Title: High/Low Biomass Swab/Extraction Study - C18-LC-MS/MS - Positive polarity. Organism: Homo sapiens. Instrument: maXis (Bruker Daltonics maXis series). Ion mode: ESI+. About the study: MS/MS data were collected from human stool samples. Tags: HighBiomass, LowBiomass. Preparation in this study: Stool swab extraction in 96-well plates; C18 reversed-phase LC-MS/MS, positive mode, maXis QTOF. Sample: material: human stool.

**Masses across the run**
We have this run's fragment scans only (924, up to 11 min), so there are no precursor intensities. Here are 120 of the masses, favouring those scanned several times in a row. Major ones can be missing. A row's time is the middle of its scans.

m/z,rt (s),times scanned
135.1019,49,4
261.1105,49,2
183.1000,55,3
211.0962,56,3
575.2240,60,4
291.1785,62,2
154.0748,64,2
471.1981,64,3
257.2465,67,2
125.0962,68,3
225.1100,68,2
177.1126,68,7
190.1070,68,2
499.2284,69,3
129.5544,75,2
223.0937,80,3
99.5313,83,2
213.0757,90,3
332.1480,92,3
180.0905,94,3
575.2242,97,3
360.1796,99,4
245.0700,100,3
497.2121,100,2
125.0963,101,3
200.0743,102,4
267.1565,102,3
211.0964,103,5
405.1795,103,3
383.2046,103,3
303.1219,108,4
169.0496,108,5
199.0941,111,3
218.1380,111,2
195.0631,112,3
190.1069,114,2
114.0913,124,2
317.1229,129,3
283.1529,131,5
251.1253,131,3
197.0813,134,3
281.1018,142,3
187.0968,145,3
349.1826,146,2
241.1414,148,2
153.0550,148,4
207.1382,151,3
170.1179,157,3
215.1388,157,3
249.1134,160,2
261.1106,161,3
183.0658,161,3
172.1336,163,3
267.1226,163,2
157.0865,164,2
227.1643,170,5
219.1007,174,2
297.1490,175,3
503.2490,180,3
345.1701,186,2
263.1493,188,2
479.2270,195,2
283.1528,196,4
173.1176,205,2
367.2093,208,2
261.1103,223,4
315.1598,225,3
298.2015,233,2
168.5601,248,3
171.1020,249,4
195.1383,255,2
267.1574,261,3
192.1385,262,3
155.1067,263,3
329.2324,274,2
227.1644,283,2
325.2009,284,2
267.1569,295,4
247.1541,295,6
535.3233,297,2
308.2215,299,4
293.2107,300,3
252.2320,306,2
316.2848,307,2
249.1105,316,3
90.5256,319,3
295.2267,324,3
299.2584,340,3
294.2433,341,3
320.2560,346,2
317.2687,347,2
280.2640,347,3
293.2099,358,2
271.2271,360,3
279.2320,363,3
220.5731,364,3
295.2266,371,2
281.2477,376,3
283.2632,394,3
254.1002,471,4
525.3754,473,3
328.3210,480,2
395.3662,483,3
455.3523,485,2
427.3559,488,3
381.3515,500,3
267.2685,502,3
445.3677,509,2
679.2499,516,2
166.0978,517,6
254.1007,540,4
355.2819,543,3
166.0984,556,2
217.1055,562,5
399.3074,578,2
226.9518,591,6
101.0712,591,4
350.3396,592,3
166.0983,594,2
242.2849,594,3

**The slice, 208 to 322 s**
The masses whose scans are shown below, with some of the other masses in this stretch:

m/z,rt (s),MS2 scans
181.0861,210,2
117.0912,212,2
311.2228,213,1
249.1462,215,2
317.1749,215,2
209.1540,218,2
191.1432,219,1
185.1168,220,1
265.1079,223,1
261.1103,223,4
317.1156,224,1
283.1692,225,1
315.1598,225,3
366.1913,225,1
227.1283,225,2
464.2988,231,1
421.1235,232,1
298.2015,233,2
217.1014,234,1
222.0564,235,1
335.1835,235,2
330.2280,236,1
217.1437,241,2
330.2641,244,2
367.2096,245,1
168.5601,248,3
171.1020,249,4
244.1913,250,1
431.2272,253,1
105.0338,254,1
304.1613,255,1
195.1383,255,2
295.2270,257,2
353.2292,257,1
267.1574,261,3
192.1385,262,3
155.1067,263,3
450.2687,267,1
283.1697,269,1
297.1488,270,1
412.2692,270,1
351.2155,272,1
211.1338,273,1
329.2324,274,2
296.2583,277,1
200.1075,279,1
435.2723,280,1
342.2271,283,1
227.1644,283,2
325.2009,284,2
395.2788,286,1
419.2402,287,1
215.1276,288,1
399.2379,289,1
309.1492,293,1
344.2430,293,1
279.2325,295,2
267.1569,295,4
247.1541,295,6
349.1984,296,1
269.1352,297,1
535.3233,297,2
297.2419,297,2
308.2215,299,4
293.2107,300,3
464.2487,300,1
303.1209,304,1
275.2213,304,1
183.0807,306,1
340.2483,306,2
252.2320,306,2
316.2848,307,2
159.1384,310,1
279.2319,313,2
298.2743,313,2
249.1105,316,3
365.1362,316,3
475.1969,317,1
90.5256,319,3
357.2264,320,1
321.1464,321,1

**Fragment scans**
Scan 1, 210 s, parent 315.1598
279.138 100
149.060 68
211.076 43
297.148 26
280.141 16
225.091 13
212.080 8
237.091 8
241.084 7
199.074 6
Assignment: The ion is C19H23O4+.
Fragment ions:
  297.148: C19H21O3+ (H2O lost)
  279.138: C19H19O2+ (2 H2O lost)
  241.084: C15H13O3+ (C4H10O lost)
  237.091: C16H13O2+
  225.091: C15H13O2+ (C4H10O2 lost)
  211.076: C14H11O2+ (C5H12O2 lost)
  199.074: C13H11O2+ (C6H12O2 lost)
  149.060: C9H9O2+ (C10H14O2 lost)

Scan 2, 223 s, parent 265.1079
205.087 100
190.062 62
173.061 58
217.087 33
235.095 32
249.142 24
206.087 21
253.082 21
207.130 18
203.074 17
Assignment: Ion formula probably C14H17O5+.

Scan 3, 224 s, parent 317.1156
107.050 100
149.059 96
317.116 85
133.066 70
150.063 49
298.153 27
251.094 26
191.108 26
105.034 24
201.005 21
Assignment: Ion formula probably C15H22ClO5+. This spectrum alone may not be enough to confirm it.

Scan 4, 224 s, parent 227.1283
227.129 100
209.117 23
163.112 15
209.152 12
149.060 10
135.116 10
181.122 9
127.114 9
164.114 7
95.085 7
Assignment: The ion is C12H19O4+.
Fragment ions:
  227.129: precursor
  209.117: C12H17O3+ (H2O lost)
  181.122: C11H17O2+ (CH2O2 lost)
  163.112: C11H15O+ (CH2O2 + H2O lost)
  149.060: C9H9O2+
  135.116: C10H15+ (C2H4O4 lost)
  95.085: C7H11+ (C5H8O4 lost)

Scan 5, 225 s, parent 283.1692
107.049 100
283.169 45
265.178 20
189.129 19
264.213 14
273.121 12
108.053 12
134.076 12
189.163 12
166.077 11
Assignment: Ion formula probably C19H23O2+.

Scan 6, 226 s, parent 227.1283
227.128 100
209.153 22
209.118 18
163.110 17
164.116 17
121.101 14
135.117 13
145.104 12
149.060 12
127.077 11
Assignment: The ion is C12H19O4+.

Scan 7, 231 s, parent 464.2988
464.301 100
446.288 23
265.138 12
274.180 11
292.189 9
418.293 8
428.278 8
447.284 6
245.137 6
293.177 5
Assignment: Precursor loses H2O to 446.288, 2 H2O to 428.278, CH2O2 to 418.293. Formula: undetermined. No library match.

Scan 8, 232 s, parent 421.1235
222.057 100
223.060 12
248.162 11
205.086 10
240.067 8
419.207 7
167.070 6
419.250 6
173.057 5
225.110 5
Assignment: Ion formula probably C18H26N2NaO4S2+. A better scan would help confirm this.
Fragment ions:
  248.162: C13H23NNaO2+ (C5H3NO2S2 lost)
  240.067: C9H15NNaO3S+ (C9H11NOS lost)
  205.086: C12H13O3+
  167.070: C9H11O3+

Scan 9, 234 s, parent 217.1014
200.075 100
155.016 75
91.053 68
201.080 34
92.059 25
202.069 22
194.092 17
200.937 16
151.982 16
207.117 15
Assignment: The ion is C9H17N2O2S+. A better scan would help confirm this. Some main peaks are unassigned, so the spectrum may be mixed.

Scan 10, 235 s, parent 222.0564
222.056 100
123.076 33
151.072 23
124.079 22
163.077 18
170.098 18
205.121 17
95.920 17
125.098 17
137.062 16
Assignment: The ion is C9H13NNaO2S+. Another ion of the same compound would help confirm this. Some main peaks are unassigned, so the spectrum may be mixed.

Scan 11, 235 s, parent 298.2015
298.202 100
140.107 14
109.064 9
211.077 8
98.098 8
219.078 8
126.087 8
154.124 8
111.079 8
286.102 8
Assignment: Ion formula probably C16H28NO4+.

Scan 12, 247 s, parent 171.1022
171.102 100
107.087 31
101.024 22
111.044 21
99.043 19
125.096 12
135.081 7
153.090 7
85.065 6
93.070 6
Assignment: The ion is C9H15O3+.
Fragment ions:
  171.102: precursor
  135.081: C9H11O+ (2 H2O lost)
  125.096: C8H13O+ (CH2O2 lost)
  111.044: C6H7O2+ (C3H8O lost)
  107.087: C8H11+ (CH2O2 + H2O lost)
  101.024: C4H5O3+ (C5H10 lost)
  99.043: C5H7O2+ (C4H8O lost)
  93.070: C7H9+ (C2H6O3 lost)
  85.065: C5H9O+ (C4H6O2 lost)

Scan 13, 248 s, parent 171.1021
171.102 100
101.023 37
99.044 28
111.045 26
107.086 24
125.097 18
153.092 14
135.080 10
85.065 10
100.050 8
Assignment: The ion is C9H15O3+.
Fragment ions:
  171.102: precursor
  153.092: C9H13O2+ (H2O lost)
  135.080: C9H11O+ (2 H2O lost)
  125.097: C8H13O+ (CH2O2 lost)
  111.045: C6H7O2+ (C3H8O lost)
  107.086: C8H11+ (CH2O2 + H2O lost)
  101.023: C4H5O3+ (C5H10 lost)
  99.044: C5H7O2+ (C4H8O lost)
  85.065: C5H9O+ (C4H6O2 lost)

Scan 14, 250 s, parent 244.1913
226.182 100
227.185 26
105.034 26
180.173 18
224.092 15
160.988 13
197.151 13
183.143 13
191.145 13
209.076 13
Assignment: The ion is C13H26NO3+.
Fragment ions:
  226.182: C13H24NO2+ (H2O lost)
  191.145: C13H19O+ (2 H2O + NH3 lost)
  180.173: C12H22N+ (CH2O2 + H2O lost)
  105.034: C7H5O+

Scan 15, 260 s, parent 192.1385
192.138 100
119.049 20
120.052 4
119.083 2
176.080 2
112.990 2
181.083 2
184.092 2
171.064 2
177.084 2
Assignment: The ion is C12H18NO+. Likely class: Benzene and substituted derivatives.
Fragment ions:
  192.138: precursor
  119.049: C8H7O+ (C4H11N lost)

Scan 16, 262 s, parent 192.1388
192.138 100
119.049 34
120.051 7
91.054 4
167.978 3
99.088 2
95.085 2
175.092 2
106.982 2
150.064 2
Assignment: The ion is C12H18NO+.
Fragment ions:
  192.138: precursor
  119.049: C8H7O+ (C4H11N lost)
  95.085: C7H11+ (C5H7NO lost)
  91.054: C7H7+ (C5H11NO lost)

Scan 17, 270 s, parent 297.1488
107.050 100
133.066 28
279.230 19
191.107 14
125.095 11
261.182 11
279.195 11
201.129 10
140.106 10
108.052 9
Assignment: The ion is C19H21O3+.
Fragment ions:
  201.129: C14H17O+ (C5H4O2 lost)
  191.107: C12H15O2+ (C7H6O lost)
  133.066: C9H9O+ (C10H12O2 lost)
  125.095: C8H13O+ (C11H8O2 lost)
  107.050: C7H7O+ (C12H14O2 lost)
Candidates for C19H20O3 [M+H]+, with the chance of each:
  Platyphyllenone, O=C(C=CCCc1ccc(O)cc1)CCc1ccc(O)cc1, p=17%
  none of these, p=83%

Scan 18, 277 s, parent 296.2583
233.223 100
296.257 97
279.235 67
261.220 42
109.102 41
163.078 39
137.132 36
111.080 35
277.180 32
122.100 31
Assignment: Ion formula probably C18H34NO2+.

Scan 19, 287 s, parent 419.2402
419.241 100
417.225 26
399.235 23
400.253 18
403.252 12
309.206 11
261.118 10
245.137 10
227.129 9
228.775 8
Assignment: Precursor loses HF to 399.235. Formula: undetermined. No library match.

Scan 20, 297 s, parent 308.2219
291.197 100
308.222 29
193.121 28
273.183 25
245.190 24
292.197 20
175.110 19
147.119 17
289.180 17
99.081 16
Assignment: Ion formula probably C18H30NO3+.
Fragment ions:
  308.222: precursor
  291.197: C18H27O3+ (NH3 lost)
  273.183: C18H25O2+ (H2O + NH3 lost)
  245.190: C17H25O+ (CH5NO2 lost)
  193.121: C12H17O2+ (C6H13NO lost)
  175.110: C12H15O+ (C6H15NO2 lost)
  99.081: C6H11O+

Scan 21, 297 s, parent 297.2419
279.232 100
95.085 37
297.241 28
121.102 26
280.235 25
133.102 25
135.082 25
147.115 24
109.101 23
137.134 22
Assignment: Ion formula probably C18H33O3+.

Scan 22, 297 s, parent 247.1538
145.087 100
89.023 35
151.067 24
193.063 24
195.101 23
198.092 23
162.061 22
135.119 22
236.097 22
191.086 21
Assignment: Ion formula probably C12H23O5+. A better scan would help confirm this. Some main peaks are unassigned, so the spectrum may be mixed.

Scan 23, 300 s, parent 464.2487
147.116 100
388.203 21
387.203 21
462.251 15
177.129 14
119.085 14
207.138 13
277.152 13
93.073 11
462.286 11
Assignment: Formula: undetermined. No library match.

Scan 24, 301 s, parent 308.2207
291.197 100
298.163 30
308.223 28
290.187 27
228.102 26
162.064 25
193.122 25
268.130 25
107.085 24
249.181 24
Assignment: Ion formula probably C18H30NO3+. A better scan would help confirm this. Some main peaks are unassigned, so the spectrum may be mixed.

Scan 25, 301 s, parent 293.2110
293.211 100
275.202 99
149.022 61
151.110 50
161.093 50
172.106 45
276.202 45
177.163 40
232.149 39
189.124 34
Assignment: Ion formula probably C18H29O3+. Some main peaks are unassigned, so the spectrum may be mixed.

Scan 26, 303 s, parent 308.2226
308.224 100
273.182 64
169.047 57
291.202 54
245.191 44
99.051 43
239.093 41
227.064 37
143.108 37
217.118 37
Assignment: Ion formula probably C18H30NO3+. Some main peaks are unassigned, so the spectrum may be mixed.

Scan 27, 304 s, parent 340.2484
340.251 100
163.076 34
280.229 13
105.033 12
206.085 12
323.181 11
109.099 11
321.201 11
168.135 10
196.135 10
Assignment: Ion formula probably C19H34NO4+.

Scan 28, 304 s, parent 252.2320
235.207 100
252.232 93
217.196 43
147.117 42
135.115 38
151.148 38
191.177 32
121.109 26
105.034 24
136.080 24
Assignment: Ion formula probably C16H30NO+. Some main peaks are unassigned, so the spectrum may be mixed.

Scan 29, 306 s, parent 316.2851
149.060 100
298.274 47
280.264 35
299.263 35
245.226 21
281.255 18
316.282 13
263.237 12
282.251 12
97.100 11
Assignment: The ion is C18H38NO3+.

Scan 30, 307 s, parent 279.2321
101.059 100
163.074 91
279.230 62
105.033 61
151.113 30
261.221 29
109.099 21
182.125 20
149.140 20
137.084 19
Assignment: Ion formula probably C18H31O2+. Some main peaks are unassigned, so the spectrum may be mixed.

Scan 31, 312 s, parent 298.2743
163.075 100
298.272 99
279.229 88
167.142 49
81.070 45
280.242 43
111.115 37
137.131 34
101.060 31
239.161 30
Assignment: Ion formula probably C18H36NO2+. Some main peaks are unassigned, so the spectrum may be mixed.

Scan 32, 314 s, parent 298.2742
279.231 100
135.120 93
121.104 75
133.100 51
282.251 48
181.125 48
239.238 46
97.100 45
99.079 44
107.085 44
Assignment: Fragments with one fitting formula: 97.100 C7H13+. Formula: undetermined. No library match.

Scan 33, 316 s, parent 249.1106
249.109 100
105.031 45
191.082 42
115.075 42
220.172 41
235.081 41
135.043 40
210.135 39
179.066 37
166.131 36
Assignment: Ion formula probably C12H18NaO4+. A better scan would help confirm this. Some main peaks are unassigned, so the spectrum may be mixed.

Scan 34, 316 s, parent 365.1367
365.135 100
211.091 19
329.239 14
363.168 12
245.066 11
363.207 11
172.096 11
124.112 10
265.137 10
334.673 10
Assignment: The ion is C20H22NaO5+. Another ion of the same compound would help confirm this.

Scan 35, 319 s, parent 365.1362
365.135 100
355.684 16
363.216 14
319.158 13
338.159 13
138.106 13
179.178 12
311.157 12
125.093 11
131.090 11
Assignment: Ion formula probably C20H22NaO5+. Another ion of the same compound would help confirm this.

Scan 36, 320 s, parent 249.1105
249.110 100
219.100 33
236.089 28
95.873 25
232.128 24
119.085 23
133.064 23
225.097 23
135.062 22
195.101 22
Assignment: Ion formula probably C12H18NaO4+. A better scan would help confirm this. Some main peaks are unassigned, so the spectrum may be mixed.

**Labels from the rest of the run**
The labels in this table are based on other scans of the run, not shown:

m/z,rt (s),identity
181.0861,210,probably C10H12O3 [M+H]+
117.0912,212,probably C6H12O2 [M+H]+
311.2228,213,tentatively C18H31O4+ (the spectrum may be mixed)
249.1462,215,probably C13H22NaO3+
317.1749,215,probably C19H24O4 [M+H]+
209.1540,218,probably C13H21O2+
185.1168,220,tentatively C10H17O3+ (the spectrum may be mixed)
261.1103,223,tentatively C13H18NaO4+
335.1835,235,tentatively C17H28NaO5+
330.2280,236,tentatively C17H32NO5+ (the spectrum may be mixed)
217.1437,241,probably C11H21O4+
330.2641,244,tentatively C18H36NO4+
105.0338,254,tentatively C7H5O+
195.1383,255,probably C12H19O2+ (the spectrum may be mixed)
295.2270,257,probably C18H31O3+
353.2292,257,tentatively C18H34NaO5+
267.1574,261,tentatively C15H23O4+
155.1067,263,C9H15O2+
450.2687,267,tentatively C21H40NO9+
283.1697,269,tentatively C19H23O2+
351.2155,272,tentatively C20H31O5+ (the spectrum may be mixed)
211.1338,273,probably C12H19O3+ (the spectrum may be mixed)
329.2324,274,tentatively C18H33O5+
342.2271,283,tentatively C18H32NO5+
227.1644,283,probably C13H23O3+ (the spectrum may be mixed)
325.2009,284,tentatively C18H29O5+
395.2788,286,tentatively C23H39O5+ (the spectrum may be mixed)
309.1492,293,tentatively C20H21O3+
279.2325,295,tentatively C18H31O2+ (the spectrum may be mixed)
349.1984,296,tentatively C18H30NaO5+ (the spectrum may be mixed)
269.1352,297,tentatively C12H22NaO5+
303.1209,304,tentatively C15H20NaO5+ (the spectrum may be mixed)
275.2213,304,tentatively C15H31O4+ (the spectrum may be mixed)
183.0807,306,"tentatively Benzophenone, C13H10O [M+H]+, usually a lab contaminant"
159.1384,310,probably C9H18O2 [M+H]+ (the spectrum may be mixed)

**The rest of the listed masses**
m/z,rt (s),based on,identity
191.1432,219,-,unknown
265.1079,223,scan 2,tentatively C14H17O5+
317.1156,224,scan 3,tentatively C15H22ClO5+
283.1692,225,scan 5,tentatively C19H23O2+
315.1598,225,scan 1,C19H23O4+
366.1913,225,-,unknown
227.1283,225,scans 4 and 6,C12H19O4+
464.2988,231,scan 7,unknown
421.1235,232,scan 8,tentatively C18H26N2NaO4S2+
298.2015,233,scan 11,tentatively C16H28NO4+
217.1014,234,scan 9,probably C9H17N2O2S+ (the spectrum may be mixed)
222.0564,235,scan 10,probably C9H13NNaO2S+ (the spectrum may be mixed)
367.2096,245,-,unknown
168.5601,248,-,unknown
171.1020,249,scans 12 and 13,C9H15O3+
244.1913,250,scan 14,C13H26NO3+
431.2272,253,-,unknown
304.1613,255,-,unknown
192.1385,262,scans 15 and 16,C12H18NO+
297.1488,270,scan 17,C19H21O3+
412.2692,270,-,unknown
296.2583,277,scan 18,tentatively C18H34NO2+
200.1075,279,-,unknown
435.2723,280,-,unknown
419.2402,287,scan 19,unknown
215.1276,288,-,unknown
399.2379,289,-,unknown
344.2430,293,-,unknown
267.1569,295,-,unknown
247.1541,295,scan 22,tentatively C12H23O5+ (the spectrum may be mixed)
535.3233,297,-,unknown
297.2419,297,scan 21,tentatively C18H33O3+
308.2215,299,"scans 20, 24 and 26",tentatively C18H30NO3+
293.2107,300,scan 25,tentatively C18H29O3+ (the spectrum may be mixed)
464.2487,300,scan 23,unknown
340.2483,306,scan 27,tentatively C19H34NO4+
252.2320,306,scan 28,tentatively C16H30NO+ (the spectrum may be mixed)
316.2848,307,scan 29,probably C18H38NO3+
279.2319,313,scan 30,tentatively C18H31O2+ (the spectrum may be mixed)
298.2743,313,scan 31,tentatively C18H36NO2+ (the spectrum may be mixed)
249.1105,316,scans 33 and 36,tentatively C12H18NaO4+ (the spectrum may be mixed)
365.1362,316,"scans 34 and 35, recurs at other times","probably C20H22NaO5+ (perhaps background, or a peak's tail)"
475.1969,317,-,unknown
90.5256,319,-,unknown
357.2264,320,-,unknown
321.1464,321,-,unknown